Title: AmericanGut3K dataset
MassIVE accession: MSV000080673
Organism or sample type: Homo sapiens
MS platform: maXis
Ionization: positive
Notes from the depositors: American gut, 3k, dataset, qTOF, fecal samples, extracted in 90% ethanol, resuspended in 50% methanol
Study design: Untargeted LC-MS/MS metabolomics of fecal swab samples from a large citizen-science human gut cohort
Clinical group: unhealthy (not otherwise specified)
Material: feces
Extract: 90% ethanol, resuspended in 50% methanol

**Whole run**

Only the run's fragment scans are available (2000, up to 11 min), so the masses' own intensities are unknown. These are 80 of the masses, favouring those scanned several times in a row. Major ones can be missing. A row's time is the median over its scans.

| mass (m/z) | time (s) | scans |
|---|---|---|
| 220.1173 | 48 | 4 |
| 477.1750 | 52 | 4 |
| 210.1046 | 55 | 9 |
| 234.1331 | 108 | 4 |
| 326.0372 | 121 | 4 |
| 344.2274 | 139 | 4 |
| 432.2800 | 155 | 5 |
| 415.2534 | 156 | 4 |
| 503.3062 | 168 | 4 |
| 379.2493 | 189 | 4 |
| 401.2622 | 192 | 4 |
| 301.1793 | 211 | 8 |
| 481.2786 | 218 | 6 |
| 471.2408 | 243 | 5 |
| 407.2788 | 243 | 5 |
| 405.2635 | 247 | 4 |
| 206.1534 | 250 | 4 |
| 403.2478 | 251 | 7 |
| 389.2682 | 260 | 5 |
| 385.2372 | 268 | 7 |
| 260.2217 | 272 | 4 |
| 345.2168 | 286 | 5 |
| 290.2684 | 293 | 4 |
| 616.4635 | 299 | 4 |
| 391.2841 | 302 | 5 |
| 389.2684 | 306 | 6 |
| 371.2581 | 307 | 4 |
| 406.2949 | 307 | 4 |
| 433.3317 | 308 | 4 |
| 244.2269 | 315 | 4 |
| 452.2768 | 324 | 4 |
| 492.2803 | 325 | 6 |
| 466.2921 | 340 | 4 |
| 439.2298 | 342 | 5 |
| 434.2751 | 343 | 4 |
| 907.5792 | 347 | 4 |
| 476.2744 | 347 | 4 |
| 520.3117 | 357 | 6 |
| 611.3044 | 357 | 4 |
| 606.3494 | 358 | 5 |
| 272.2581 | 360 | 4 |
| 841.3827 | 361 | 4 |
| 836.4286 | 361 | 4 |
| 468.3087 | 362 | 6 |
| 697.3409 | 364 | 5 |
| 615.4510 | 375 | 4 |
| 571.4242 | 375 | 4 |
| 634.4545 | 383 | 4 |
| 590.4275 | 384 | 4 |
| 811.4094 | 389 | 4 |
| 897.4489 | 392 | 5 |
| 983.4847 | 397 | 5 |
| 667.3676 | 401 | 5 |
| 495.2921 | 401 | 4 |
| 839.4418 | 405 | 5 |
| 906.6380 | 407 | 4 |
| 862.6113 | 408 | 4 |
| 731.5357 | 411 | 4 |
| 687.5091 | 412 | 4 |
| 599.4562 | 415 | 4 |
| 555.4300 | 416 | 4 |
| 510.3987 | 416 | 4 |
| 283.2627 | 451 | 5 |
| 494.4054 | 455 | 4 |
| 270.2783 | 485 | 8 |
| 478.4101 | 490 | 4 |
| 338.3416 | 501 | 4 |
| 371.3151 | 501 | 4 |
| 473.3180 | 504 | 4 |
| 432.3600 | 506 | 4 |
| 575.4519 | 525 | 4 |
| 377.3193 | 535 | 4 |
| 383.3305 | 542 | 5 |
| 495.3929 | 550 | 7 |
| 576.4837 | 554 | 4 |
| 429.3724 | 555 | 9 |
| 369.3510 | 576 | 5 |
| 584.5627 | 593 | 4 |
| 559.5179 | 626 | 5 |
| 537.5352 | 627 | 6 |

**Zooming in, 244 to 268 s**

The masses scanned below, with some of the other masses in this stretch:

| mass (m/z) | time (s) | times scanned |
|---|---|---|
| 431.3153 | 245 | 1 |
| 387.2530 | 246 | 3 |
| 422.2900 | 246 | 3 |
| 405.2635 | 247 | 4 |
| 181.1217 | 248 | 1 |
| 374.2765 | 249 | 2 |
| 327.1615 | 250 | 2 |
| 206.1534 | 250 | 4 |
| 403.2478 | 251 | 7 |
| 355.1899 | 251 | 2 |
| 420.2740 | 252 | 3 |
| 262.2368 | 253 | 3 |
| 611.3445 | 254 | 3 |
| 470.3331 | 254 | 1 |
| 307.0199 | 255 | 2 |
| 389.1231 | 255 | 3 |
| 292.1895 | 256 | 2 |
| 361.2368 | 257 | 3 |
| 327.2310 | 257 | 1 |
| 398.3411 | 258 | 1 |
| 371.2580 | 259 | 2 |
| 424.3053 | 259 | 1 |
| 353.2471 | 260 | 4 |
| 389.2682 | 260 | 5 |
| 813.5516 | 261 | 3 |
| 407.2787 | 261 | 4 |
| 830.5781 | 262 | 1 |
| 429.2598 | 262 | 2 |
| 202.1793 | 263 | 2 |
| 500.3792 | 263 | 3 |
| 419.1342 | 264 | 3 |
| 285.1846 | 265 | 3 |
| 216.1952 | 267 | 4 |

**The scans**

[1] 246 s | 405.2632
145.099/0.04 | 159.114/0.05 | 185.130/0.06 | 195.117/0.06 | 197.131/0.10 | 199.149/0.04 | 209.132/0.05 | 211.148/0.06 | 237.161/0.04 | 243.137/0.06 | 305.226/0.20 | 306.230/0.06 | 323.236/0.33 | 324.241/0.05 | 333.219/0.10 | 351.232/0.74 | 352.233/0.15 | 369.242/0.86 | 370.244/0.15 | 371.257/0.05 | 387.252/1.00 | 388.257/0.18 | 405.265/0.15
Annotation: Neutral losses: H2O (water) to 387.252, H4O2 (two waters) to 369.242. Neutral formula C24H36O5 ([M+H]+); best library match 3a-7,12-diketo-cholanic-acid, SMILES CC12CCC(O)CC1CC(=O)C1C2CC(=O)C2(C)C(C(C)CCC(=O)O)CCC12.

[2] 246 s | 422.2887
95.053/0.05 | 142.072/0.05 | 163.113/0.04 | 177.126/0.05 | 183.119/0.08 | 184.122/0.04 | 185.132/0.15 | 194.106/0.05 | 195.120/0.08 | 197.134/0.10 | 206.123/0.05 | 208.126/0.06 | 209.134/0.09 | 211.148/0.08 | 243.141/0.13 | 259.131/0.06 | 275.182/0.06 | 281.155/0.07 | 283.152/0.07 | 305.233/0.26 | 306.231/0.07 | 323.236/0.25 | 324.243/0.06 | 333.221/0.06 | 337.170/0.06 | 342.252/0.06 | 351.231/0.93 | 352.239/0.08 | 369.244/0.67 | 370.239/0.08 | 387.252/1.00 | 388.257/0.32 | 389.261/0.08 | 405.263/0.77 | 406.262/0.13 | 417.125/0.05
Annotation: Elutes with scan 1, and together they fit one molecule, C24H36O5, as [M+H]+ there and [M+NH4]+ here. So this ion is probably C24H40NO5+.

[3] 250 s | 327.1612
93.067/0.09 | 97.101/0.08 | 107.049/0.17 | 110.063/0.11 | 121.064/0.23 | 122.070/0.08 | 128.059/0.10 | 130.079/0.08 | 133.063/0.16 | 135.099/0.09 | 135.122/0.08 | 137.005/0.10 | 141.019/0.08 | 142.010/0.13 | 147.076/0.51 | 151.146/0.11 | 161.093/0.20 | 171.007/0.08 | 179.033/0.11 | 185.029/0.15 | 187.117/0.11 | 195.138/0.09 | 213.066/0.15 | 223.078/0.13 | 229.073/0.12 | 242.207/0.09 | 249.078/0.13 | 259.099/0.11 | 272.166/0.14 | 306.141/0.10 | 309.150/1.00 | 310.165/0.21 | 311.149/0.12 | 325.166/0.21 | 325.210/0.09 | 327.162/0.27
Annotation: Best ion formula, uncertain: C18H20FN4O+. A better scan would help confirm this.

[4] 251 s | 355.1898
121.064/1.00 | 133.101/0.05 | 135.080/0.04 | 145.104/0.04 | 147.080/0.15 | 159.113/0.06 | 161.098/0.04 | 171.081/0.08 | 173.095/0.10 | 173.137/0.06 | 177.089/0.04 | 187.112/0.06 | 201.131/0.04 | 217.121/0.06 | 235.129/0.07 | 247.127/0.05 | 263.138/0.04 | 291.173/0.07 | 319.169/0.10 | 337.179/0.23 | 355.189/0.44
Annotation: Assigned product ions: 337.179 C22H25O3+, 173.095 C12H13O+, 147.080 C10H11O+, 121.064 C8H9O+. Ion formula C22H27O4+; adduct and structure open. (p = 1.00).
Structure candidates, most likely first:
meprednisone, CC1CC2C3CCC4=CC(=O)C=CC4(C)C3C(=O)CC2(C)C1(O)C(=O)CO as [M+H-H2O]+, p=10%
COc1ccc2c(c1)CCC1C2CCC2(C)C(=O)CC(=CCC(=O)O)C12 as [M+H]+, p=10%
Prednylidene, C=C1CC2C3CCC4=CC(=O)C=CC4(C)C3C(O)CC2(C)C1(O)C(=O)CO as [M+H-H2O]+, p=8%
not listed, p=72%

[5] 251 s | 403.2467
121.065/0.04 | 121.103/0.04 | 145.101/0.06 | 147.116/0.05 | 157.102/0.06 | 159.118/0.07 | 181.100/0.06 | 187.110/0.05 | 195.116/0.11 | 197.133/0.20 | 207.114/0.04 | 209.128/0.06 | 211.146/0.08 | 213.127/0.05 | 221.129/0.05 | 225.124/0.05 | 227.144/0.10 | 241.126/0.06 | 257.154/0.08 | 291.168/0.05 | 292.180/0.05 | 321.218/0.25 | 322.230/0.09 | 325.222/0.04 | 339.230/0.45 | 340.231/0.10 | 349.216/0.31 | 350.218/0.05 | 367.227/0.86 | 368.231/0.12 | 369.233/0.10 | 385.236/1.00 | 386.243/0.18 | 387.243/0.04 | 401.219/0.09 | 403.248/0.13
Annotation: Fragment formulas: 385.236 C24H33O4+, 349.216 C24H29O2+, 339.230 C23H31O2+, 321.218 C23H29O+, 211.146 C16H19+, 195.116 C15H15+. Ion formula C24H35O5+; adduct and structure open. (p = 1.00)

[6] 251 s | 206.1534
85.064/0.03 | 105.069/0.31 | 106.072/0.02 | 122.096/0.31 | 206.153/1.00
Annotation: Fragments: 122.096 C8H12N+, 105.069 C8H9+, 85.064 C5H9O+. Likely formula C13H19NO ([M+H]+, ion C13H20NO+). (p = 1.00).
Structure candidates for C13H19NO [M+H]+, most likely first:
N-(2-phenylethyl)pentanamide, CCCCC(=O)NCCc1ccccc1, p=19%
3-methyl-n-(2-phenylethyl)butanamide, CC(C)CC(=O)NCCc1ccccc1, p=19%
2-Methylbutyric acid 2-phenylethylamide, CCC(C)C(=O)NCCc1ccccc1, p=3%
not listed, p=59%

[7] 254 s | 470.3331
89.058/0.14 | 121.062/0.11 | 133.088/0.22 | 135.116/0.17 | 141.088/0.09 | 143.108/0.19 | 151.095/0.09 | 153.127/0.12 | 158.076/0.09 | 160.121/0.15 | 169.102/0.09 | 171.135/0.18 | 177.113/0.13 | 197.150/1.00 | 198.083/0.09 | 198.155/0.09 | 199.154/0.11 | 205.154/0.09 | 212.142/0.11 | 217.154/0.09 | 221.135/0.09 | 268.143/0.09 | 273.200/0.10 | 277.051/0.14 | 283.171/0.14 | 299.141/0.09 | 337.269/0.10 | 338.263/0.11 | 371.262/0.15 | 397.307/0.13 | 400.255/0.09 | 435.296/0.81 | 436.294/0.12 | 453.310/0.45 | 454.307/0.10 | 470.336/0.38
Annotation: Best ion formula, uncertain: C22H48NO9+. A better scan would help confirm this.

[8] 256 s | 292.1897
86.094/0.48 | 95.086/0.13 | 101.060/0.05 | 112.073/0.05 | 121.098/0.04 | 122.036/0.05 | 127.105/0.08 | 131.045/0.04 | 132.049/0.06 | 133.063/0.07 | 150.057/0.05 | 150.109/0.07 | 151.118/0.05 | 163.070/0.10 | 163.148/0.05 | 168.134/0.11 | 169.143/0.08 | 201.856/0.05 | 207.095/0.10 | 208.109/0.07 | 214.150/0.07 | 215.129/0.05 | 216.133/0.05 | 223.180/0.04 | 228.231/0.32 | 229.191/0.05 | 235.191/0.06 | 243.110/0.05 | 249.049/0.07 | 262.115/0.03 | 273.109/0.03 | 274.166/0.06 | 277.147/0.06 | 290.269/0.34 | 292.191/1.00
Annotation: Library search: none. No formula scored well. Fragments with one fitting formula: 169.143 C8H17N4+, 163.148 C12H19+.

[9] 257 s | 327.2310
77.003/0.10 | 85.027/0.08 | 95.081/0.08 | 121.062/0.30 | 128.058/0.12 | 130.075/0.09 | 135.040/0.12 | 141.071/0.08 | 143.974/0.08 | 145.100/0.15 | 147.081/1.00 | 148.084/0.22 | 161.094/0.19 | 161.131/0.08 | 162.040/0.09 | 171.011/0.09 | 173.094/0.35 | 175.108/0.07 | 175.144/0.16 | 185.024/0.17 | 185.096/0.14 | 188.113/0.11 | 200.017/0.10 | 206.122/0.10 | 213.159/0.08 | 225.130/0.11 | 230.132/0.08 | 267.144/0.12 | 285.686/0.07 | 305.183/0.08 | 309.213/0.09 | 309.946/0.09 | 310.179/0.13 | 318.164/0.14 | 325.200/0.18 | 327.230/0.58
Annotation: Fragment formulas: 173.094 C12H13O+, 161.094 C11H13O+, 145.100 C11H13+, 85.027 C4H5O2+. Ion formula C22H31O2+; adduct and structure open.

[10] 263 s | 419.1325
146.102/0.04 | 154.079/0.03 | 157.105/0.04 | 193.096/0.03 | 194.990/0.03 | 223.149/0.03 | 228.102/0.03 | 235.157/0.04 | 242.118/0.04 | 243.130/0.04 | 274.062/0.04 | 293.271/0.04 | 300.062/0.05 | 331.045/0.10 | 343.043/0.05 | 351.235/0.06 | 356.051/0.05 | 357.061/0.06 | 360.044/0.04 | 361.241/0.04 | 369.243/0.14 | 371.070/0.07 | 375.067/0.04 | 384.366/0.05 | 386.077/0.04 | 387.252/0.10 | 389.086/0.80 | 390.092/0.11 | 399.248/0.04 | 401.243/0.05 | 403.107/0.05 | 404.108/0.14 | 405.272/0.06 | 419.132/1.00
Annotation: Fragments: 389.086 C19H17O9+, 375.067 C18H15O9+. Likely formula C21H22O9 ([M+H]+, ion C21H23O9+). (p = 0.83)

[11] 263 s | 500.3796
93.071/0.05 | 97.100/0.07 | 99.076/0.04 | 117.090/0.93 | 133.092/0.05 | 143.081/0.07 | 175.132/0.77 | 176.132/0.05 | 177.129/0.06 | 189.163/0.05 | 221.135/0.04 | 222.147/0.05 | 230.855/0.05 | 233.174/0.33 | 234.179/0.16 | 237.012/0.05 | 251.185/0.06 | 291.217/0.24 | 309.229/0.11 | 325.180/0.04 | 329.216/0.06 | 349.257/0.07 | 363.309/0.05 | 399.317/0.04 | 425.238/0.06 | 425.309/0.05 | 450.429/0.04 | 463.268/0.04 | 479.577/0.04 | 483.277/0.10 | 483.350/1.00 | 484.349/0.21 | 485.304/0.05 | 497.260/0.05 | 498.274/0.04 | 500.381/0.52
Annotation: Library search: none. Ranked ion formulas (unconfirmed): C25H50N5O5+ 0.24; C28H51N3NaO3+ 0.17. Mass differences fit NH3 to 483.350. Fragments with one fitting formula: 143.081 C6H11N2O2+, 117.090 C6H13O2+, 97.100 C7H13+.

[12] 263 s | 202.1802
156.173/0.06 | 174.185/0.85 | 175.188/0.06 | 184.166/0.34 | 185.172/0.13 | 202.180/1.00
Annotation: Ion formula C11H24NO2+; adduct and structure open. A better scan would help confirm this.

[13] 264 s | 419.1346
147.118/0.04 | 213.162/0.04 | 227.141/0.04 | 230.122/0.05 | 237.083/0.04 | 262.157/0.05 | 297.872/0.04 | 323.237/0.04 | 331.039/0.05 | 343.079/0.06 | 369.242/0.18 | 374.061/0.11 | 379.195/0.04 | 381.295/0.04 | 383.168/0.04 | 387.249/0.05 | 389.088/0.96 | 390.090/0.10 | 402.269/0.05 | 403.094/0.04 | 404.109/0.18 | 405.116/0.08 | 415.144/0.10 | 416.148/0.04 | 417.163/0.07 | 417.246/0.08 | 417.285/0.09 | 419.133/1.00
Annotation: Fragments: 405.116 C20H21O9+, 343.079 C18H15O7+, 227.141 C16H19O+. Best ion formula, uncertain: C21H23O9+.

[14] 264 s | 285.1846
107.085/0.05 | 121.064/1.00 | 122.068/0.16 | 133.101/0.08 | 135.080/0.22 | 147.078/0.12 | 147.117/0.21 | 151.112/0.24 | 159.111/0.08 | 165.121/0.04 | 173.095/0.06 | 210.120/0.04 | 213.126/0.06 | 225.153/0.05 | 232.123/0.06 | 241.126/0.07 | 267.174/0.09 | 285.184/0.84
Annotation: [M+H]+ of C19H24O2; a weak lead is Androsta-1,4-Dien-3,17-Dione, CC12C=CC(=O)C=C1CCC1C2CCC2(C)C(=O)CCC12 or something close to it. A better scan would help confirm this. (p = 0.66).
Structure candidates, most likely first:
Androsta-1,4-Dien-3,17-Dione, CC12C=CC(=O)C=C1CCC1C2CCC2(C)C(=O)CCC12 as [M+H]+, p=31%
CC12CCC3C(CCC4=CC(=O)C=CC43C)C1CC(=O)C2 as [M+H]+, p=17%
CC12C=CC(=O)C=C1CCC1C2CCC2(C)C(O)CCC12O as [M+H-H2O]+, p=14%
CC12C=CC(=O)C=C1CCC1C2CCC2(C)C(O)CC(O)C12 as [M+H-H2O]+ (in silico), p=3%
not listed, p=35%

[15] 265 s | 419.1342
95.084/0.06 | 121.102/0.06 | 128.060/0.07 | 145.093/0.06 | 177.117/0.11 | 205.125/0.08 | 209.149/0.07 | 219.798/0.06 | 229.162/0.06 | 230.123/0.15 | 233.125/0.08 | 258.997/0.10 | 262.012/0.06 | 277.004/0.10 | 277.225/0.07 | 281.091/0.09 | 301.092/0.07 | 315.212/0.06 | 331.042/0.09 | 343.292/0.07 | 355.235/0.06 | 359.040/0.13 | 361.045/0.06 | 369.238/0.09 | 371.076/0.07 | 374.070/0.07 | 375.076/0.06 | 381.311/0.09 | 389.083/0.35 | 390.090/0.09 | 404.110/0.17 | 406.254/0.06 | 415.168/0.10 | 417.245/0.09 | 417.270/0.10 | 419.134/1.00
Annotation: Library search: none. No formula scored well. Fragments with one fitting formula: 95.084 C7H11+.

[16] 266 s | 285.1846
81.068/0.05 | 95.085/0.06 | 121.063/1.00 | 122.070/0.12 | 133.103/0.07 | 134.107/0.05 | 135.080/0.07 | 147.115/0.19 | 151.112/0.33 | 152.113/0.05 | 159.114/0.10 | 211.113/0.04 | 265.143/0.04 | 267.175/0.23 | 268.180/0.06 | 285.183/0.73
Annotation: [M+H]+ of C19H24O2; a weak lead is Androsta-1,4-Dien-3,17-Dione, CC12C=CC(=O)C=C1CCC1C2CCC2(C)C(=O)CCC12 or something close to it. A better scan would help confirm this. (p = 0.65).
Structure candidates for C19H24O2 [M+H]+, most likely first:
Androsta-1,4-Dien-3,17-Dione, CC12C=CC(=O)C=C1CCC1C2CCC2(C)C(=O)CCC12, p=32%
CC12C=CC(=O)C=C1CCC1C2CCC2(C)C(O)=CCC12, p=13%
CC12CCC3C(CCC4=CC(=O)C=CC43C)C1CC(=O)C2, p=8%
CC12C=CC(=O)C=C1CCC1C3CC=CC3(CO)CCC12, p=8%
not listed, p=39%

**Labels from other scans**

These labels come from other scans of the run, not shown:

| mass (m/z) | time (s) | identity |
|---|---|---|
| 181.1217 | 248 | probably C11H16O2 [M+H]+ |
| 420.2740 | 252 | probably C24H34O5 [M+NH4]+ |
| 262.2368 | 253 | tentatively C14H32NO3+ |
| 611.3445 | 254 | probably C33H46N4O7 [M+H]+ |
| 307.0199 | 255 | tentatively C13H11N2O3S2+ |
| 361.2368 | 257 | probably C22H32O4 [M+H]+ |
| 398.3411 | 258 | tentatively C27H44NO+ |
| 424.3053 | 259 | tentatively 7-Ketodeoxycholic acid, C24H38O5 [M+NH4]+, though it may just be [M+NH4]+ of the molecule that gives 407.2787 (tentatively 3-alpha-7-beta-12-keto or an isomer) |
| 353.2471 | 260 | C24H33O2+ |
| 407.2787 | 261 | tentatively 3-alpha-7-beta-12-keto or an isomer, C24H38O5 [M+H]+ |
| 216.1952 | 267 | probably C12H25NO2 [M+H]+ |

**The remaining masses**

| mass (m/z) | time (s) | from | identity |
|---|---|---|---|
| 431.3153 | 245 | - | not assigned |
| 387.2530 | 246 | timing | probably [M+H-H2O]+ of the molecule that gives 405.2635 (putatively 3a-7,12-diketo-cholanic-acid) |
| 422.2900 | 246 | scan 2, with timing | probably [M+NH4]+ of the molecule that gives 405.2635 (putatively 3a-7,12-diketo-cholanic-acid) |
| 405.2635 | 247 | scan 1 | putatively 3a-7,12-diketo-cholanic-acid, C24H36O5 [M+H]+ |
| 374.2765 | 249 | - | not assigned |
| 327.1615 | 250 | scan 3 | tentatively C18H20FN4O+ |
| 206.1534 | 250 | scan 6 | probably C13H19NO [M+H]+ |
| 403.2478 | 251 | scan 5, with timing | probably [M+H]+ of the molecule that gives 420.2740 (C24H34O5) |
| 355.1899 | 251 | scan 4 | C22H27O4+ |
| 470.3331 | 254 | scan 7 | tentatively C22H48NO9+ |
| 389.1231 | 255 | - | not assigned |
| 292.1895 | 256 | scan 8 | not assigned |
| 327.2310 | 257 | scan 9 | probably C22H31O2+ |
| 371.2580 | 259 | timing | probably [M+H-2H2O]+ of the molecule that gives 407.2787 (tentatively 3-alpha-7-beta-12-keto or an isomer) |
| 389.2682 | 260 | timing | probably [M+H-H2O]+ of the molecule that gives 407.2787 (tentatively 3-alpha-7-beta-12-keto or an isomer) |
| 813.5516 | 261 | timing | probably [2M+H]+ of the molecule that gives 407.2787 (tentatively 3-alpha-7-beta-12-keto or an isomer) |
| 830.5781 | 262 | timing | probably [2M+NH4]+ of the molecule that gives 407.2787 (tentatively 3-alpha-7-beta-12-keto or an isomer) |
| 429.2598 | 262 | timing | probably [M+Na]+ of the molecule that gives 407.2787 (tentatively 3-alpha-7-beta-12-keto or an isomer) |
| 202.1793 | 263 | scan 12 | probably C11H24NO2+ |
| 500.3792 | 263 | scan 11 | not assigned |
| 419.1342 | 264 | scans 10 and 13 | probably C21H22O9 [M+H]+ |
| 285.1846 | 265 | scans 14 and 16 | tentatively Androsta-1,4-Dien-3,17-Dione or an isomer, C19H24O2 [M+H]+ |

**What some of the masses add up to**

- At 247 s, 3 masses probably come from one molecule, putatively 3a-7,12-diketo-cholanic-acid (C24H36O5): 405.2635 [M+H]+, 422.2900 [M+NH4]+ and 387.2530 [M+H-H2O]+.
- At 252 s, 2 masses probably come from one molecule, C24H34O5: 420.2740 [M+NH4]+ and 403.2478 [M+H]+.
- At 261 s, 6 masses probably come from one molecule, tentatively 3-alpha-7-beta-12-keto or an isomer (C24H38O5): 407.2787 [M+H]+, 429.2598 [M+Na]+, 389.2682 [M+H-H2O]+, 371.2580 [M+H-2H2O]+, 813.5516 [2M+H]+ and 830.5781 [2M+NH4]+.